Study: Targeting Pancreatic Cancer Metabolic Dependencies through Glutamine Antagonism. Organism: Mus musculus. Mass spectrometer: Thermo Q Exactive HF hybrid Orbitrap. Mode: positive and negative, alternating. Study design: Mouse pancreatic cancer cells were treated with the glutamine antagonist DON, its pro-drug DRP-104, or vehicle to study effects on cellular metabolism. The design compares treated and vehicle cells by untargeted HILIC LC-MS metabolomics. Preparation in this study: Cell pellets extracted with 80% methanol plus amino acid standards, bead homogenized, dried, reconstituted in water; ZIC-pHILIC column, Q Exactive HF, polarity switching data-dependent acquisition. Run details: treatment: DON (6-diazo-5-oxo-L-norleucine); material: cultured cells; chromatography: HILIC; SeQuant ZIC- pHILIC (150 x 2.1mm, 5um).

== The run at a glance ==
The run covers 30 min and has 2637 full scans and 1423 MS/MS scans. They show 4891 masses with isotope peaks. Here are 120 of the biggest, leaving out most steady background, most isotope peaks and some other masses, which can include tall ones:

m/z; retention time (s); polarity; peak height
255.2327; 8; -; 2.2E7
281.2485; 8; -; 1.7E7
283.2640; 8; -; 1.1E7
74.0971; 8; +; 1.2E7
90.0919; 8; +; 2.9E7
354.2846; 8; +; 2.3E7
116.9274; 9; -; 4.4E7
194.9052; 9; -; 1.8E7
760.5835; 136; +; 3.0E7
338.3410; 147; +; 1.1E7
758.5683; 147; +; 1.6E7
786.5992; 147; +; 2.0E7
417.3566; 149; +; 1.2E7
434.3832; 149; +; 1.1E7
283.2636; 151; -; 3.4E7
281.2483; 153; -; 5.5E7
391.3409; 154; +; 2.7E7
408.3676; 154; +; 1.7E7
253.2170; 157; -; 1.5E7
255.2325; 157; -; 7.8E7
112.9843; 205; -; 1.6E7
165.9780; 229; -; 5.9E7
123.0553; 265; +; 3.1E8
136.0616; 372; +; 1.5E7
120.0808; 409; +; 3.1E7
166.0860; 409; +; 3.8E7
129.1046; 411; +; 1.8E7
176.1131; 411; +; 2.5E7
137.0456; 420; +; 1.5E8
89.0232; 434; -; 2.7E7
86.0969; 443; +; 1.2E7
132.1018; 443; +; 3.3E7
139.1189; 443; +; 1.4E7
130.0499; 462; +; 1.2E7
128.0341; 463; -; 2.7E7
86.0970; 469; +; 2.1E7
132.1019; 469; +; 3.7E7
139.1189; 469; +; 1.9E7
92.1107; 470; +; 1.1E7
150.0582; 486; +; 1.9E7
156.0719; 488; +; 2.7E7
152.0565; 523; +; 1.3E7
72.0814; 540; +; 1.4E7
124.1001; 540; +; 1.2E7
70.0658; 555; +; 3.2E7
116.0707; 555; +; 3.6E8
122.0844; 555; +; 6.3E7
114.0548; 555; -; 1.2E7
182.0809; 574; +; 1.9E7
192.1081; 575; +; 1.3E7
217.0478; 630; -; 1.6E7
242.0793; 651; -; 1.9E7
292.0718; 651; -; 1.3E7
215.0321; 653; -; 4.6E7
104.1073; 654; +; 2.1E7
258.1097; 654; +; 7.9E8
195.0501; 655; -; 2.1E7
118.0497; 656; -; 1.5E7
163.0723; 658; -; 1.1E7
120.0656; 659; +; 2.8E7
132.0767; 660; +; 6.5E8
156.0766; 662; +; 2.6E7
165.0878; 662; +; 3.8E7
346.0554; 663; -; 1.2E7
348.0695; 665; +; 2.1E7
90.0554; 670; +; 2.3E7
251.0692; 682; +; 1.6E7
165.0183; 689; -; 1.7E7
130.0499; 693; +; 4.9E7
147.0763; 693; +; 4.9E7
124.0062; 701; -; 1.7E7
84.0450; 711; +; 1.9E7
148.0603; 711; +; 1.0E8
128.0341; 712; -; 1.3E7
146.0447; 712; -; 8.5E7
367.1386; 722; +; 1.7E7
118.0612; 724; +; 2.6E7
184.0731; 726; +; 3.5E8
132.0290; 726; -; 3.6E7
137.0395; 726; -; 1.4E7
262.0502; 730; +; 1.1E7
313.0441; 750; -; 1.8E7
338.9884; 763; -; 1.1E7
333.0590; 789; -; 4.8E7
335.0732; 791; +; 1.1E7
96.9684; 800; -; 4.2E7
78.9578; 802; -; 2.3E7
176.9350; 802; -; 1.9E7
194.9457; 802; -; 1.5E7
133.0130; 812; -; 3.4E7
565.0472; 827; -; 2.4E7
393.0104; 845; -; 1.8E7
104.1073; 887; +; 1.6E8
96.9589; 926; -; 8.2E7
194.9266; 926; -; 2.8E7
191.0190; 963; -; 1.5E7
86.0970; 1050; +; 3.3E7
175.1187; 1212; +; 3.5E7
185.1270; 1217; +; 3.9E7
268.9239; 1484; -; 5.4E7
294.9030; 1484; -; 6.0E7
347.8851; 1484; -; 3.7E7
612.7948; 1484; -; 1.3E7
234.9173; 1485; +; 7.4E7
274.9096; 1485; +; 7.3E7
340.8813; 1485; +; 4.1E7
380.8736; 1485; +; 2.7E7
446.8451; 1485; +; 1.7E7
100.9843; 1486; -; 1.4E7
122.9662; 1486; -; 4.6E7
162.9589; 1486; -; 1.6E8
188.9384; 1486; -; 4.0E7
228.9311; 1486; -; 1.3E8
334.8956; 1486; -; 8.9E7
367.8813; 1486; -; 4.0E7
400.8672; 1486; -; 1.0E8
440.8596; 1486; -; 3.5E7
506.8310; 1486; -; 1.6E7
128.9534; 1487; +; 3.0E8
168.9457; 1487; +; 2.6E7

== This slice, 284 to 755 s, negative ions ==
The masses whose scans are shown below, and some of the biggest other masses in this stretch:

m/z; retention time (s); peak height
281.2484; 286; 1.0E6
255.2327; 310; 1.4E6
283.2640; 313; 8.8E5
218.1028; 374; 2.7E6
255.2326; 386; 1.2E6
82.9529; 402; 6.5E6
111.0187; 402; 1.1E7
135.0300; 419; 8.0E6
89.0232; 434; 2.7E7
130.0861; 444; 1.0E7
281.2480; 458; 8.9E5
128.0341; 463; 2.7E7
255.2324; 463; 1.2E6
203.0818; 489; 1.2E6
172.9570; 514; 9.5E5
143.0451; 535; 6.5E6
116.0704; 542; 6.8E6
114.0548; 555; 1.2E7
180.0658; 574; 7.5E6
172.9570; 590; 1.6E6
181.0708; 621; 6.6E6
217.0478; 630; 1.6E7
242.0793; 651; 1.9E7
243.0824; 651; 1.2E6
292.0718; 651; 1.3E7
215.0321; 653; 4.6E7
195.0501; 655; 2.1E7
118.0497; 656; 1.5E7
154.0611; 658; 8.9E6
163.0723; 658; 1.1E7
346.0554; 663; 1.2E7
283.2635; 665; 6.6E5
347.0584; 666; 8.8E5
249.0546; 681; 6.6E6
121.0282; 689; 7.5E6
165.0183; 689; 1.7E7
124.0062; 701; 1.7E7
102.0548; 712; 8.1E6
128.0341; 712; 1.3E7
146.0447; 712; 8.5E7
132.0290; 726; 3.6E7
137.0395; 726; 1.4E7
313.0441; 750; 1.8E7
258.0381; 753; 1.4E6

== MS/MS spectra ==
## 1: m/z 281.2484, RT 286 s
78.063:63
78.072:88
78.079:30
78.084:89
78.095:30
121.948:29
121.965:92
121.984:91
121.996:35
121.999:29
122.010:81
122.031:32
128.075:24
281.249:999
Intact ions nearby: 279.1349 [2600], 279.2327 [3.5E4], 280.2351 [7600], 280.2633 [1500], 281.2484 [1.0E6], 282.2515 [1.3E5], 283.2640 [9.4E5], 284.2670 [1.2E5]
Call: Tentative composition C18H33O2-.

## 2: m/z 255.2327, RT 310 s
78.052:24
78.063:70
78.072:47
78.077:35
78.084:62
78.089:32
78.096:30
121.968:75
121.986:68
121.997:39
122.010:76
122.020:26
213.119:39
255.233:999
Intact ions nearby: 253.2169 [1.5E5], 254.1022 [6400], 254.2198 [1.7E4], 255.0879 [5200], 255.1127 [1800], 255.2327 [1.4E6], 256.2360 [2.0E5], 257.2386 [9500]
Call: Tentative composition C16H31O2-.

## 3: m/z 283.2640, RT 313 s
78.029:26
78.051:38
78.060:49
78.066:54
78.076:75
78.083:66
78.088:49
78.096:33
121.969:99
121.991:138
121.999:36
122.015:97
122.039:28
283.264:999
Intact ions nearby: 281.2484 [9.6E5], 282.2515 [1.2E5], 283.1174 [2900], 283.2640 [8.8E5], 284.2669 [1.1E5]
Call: The ion is C18H35O2-.

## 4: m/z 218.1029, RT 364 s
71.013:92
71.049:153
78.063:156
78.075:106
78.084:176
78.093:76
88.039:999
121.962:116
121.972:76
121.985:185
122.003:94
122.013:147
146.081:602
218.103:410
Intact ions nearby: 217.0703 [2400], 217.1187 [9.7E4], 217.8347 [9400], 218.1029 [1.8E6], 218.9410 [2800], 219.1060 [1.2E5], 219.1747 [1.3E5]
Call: [M-H]- of C9H17NO5, probably pantothenic acid, CC(C)(CO)C(O)C(=O)NCCC(=O)O.

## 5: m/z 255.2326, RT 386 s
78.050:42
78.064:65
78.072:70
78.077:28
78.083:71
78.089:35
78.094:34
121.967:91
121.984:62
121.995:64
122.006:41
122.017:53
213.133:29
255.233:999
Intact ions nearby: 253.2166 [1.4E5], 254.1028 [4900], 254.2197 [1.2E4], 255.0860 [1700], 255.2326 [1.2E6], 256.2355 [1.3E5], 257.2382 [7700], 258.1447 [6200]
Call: Tentative composition C16H31O2-. A better scan would help confirm this.

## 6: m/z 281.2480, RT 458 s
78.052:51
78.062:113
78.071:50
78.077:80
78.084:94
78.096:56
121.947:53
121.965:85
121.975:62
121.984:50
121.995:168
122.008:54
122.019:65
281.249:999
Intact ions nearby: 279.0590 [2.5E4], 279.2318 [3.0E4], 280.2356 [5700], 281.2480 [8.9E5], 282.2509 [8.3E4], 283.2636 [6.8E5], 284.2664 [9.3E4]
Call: Tentative composition C18H33O2-.

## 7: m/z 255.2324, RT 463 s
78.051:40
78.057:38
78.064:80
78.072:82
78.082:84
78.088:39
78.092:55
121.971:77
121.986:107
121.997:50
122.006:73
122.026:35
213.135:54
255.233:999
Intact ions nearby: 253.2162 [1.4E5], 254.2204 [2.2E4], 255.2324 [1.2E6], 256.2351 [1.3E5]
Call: Tentative composition C16H31O2-. A better scan would help confirm this.

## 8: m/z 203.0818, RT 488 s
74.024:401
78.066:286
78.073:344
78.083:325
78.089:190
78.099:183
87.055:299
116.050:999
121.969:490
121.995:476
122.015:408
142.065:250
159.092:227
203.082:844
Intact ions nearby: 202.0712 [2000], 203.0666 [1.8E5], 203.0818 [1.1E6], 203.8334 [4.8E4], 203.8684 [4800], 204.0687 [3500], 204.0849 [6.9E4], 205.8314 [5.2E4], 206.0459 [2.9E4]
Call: Tentative composition C11H11N2O2-.

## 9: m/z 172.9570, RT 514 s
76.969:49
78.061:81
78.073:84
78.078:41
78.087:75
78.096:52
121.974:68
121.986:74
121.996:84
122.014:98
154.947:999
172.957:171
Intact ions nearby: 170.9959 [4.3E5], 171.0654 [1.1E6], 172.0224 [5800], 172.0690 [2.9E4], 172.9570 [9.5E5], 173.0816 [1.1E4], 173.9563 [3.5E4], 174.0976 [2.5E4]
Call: Likely inorganic or metal-containing ion. A better scan would help confirm this. Confidence 0.78.

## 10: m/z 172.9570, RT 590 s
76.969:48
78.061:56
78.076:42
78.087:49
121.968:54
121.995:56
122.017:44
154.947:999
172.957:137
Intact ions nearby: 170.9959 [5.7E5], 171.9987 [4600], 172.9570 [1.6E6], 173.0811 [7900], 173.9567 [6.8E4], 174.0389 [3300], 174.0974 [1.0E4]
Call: Likely inorganic or metal-containing ion. A better scan would help confirm this. Confidence 0.78.

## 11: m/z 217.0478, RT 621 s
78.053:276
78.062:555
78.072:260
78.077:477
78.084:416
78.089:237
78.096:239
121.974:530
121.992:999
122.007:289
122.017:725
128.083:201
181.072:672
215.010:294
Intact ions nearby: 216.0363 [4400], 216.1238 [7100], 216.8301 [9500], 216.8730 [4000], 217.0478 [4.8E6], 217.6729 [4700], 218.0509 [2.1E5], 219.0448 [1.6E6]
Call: Tentative composition C6H14ClO6-. Some main peaks are unassigned, so the spectrum may be mixed.

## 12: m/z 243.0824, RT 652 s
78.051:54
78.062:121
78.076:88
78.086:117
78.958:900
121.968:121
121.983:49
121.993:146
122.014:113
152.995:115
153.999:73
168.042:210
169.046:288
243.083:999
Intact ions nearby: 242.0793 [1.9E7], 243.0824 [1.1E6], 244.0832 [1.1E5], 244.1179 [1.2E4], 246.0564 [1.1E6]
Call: Tentative composition C7H17NO6P-. What was isolated is the M+1 isotope of that ion.

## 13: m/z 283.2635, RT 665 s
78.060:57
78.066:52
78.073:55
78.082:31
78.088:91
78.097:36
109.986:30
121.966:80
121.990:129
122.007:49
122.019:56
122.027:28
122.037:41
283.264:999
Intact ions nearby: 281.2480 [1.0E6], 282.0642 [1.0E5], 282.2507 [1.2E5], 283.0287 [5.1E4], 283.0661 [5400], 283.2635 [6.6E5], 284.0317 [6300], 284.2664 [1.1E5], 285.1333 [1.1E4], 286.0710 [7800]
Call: Tentative composition C18H35O2-.

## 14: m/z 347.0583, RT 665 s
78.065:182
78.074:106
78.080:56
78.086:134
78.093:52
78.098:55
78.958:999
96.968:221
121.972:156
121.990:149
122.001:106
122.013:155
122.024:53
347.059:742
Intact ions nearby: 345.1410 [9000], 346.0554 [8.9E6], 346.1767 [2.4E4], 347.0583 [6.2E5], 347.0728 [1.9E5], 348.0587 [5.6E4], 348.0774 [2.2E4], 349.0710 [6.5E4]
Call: The ion is C10H13N5O7P-. What was isolated is the M+1 isotope of that ion.

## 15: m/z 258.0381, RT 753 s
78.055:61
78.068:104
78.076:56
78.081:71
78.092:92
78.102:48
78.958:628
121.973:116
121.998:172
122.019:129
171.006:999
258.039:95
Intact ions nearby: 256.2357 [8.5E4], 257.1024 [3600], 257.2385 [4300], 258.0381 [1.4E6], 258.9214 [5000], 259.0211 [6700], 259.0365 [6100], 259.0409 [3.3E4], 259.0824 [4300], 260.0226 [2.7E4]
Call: Tentative composition C6H13NO8P-.

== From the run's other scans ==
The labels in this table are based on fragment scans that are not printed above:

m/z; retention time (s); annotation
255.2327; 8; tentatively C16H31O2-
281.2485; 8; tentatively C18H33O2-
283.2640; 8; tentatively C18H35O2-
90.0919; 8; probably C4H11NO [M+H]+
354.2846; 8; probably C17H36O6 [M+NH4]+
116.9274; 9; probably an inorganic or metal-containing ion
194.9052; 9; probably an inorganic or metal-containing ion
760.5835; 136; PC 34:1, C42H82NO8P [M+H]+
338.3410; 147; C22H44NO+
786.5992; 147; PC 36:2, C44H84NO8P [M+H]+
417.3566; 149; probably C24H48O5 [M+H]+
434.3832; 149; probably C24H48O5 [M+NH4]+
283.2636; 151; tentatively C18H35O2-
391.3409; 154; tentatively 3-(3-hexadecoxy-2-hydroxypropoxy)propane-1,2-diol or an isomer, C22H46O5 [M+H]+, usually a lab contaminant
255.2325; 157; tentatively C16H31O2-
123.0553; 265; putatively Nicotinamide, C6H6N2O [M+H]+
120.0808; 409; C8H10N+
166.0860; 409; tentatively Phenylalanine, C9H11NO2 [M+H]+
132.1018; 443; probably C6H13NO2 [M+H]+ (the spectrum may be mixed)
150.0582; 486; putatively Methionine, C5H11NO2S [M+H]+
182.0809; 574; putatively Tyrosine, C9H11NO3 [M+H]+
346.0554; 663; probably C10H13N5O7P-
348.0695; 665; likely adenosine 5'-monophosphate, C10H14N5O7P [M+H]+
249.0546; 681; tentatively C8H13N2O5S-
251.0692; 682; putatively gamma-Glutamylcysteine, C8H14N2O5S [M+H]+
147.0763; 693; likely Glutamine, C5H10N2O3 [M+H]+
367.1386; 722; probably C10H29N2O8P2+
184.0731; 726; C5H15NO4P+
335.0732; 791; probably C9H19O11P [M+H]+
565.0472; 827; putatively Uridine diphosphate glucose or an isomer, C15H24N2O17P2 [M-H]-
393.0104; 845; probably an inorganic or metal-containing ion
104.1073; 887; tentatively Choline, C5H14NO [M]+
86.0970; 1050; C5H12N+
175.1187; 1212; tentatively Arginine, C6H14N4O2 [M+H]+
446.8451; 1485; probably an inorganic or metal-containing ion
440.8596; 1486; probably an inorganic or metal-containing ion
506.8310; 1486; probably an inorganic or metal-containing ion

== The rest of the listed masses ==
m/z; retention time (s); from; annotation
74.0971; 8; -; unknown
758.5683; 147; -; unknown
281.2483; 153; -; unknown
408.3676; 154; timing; probably [M+NH4]+ of the molecule that gives 391.3409 (C22H46O5), usually a lab contaminant
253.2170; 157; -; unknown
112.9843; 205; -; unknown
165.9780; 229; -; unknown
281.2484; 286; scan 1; tentatively C18H33O2-
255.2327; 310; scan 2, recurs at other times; tentatively C16H31O2- (perhaps background, or a peak's tail)
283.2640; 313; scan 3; probably C18H35O2-
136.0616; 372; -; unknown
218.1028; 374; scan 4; likely pantothenic acid, C9H17NO5 [M-H]-
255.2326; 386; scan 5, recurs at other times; tentatively C16H31O2- (perhaps background, or a peak's tail)
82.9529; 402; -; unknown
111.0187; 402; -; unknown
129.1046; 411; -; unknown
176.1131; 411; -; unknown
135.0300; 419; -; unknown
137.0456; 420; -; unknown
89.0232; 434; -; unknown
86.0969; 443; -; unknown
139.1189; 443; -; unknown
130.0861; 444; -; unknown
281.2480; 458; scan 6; tentatively C18H33O2-
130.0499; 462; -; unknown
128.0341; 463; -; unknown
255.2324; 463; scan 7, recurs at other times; tentatively C16H31O2- (perhaps background, or a peak's tail)
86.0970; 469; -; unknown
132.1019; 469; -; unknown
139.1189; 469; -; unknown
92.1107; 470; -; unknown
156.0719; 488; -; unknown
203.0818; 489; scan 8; tentatively C11H11N2O2-
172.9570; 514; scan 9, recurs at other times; probably an inorganic or metal-containing ion (perhaps background, or a peak's tail)
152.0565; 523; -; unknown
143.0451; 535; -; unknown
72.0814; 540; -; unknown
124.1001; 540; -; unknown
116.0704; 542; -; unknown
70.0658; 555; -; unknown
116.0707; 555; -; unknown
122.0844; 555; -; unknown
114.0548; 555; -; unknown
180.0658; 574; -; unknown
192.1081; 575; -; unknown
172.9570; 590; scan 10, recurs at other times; probably an inorganic or metal-containing ion (perhaps background, or a peak's tail)
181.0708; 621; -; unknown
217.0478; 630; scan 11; tentatively C6H14ClO6- (the spectrum may be mixed)
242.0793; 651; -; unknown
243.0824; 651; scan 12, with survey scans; probably an isotope peak of 242.0793
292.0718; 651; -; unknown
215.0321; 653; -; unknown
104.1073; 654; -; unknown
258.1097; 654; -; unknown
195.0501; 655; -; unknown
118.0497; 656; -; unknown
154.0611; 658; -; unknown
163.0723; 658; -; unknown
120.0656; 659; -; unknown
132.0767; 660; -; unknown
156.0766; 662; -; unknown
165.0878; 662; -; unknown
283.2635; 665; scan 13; tentatively C18H35O2-
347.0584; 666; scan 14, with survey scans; probably an isotope peak of 346.0554
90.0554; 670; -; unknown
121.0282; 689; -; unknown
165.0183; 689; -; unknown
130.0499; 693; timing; probably [M+H-NH3]+ of the molecule that gives 147.0763 (likely Glutamine)
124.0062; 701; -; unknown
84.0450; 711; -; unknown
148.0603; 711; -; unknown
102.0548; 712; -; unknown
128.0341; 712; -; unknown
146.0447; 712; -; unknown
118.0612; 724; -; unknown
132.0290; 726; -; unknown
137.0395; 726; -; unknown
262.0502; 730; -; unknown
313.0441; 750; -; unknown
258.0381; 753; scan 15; tentatively C6H13NO8P-
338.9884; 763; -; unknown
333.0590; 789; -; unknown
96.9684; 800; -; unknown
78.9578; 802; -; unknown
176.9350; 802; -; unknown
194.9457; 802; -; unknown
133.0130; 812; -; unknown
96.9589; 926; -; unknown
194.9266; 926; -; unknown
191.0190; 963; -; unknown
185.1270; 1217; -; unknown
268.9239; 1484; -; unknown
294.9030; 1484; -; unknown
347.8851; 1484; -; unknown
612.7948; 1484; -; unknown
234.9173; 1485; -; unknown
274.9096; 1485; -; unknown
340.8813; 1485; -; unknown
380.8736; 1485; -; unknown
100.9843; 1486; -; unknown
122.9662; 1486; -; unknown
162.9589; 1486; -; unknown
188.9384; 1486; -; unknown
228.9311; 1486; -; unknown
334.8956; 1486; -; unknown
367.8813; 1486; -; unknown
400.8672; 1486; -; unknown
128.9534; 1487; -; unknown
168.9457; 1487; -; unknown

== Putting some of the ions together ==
- At 154 s, 2 masses probably come from one molecule, tentatively 3-(3-hexadecoxy-2-hydroxypropoxy)propane-1,2-diol or an isomer (C22H46O5), usually a lab contaminant: 391.3409 [M+H]+ and 408.3676 [M+NH4]+.
- At 693 s, 2 masses probably come from one molecule, likely Glutamine (C5H10N2O3): 147.0763 [M+H]+ and 130.0499 [M+H-NH3]+.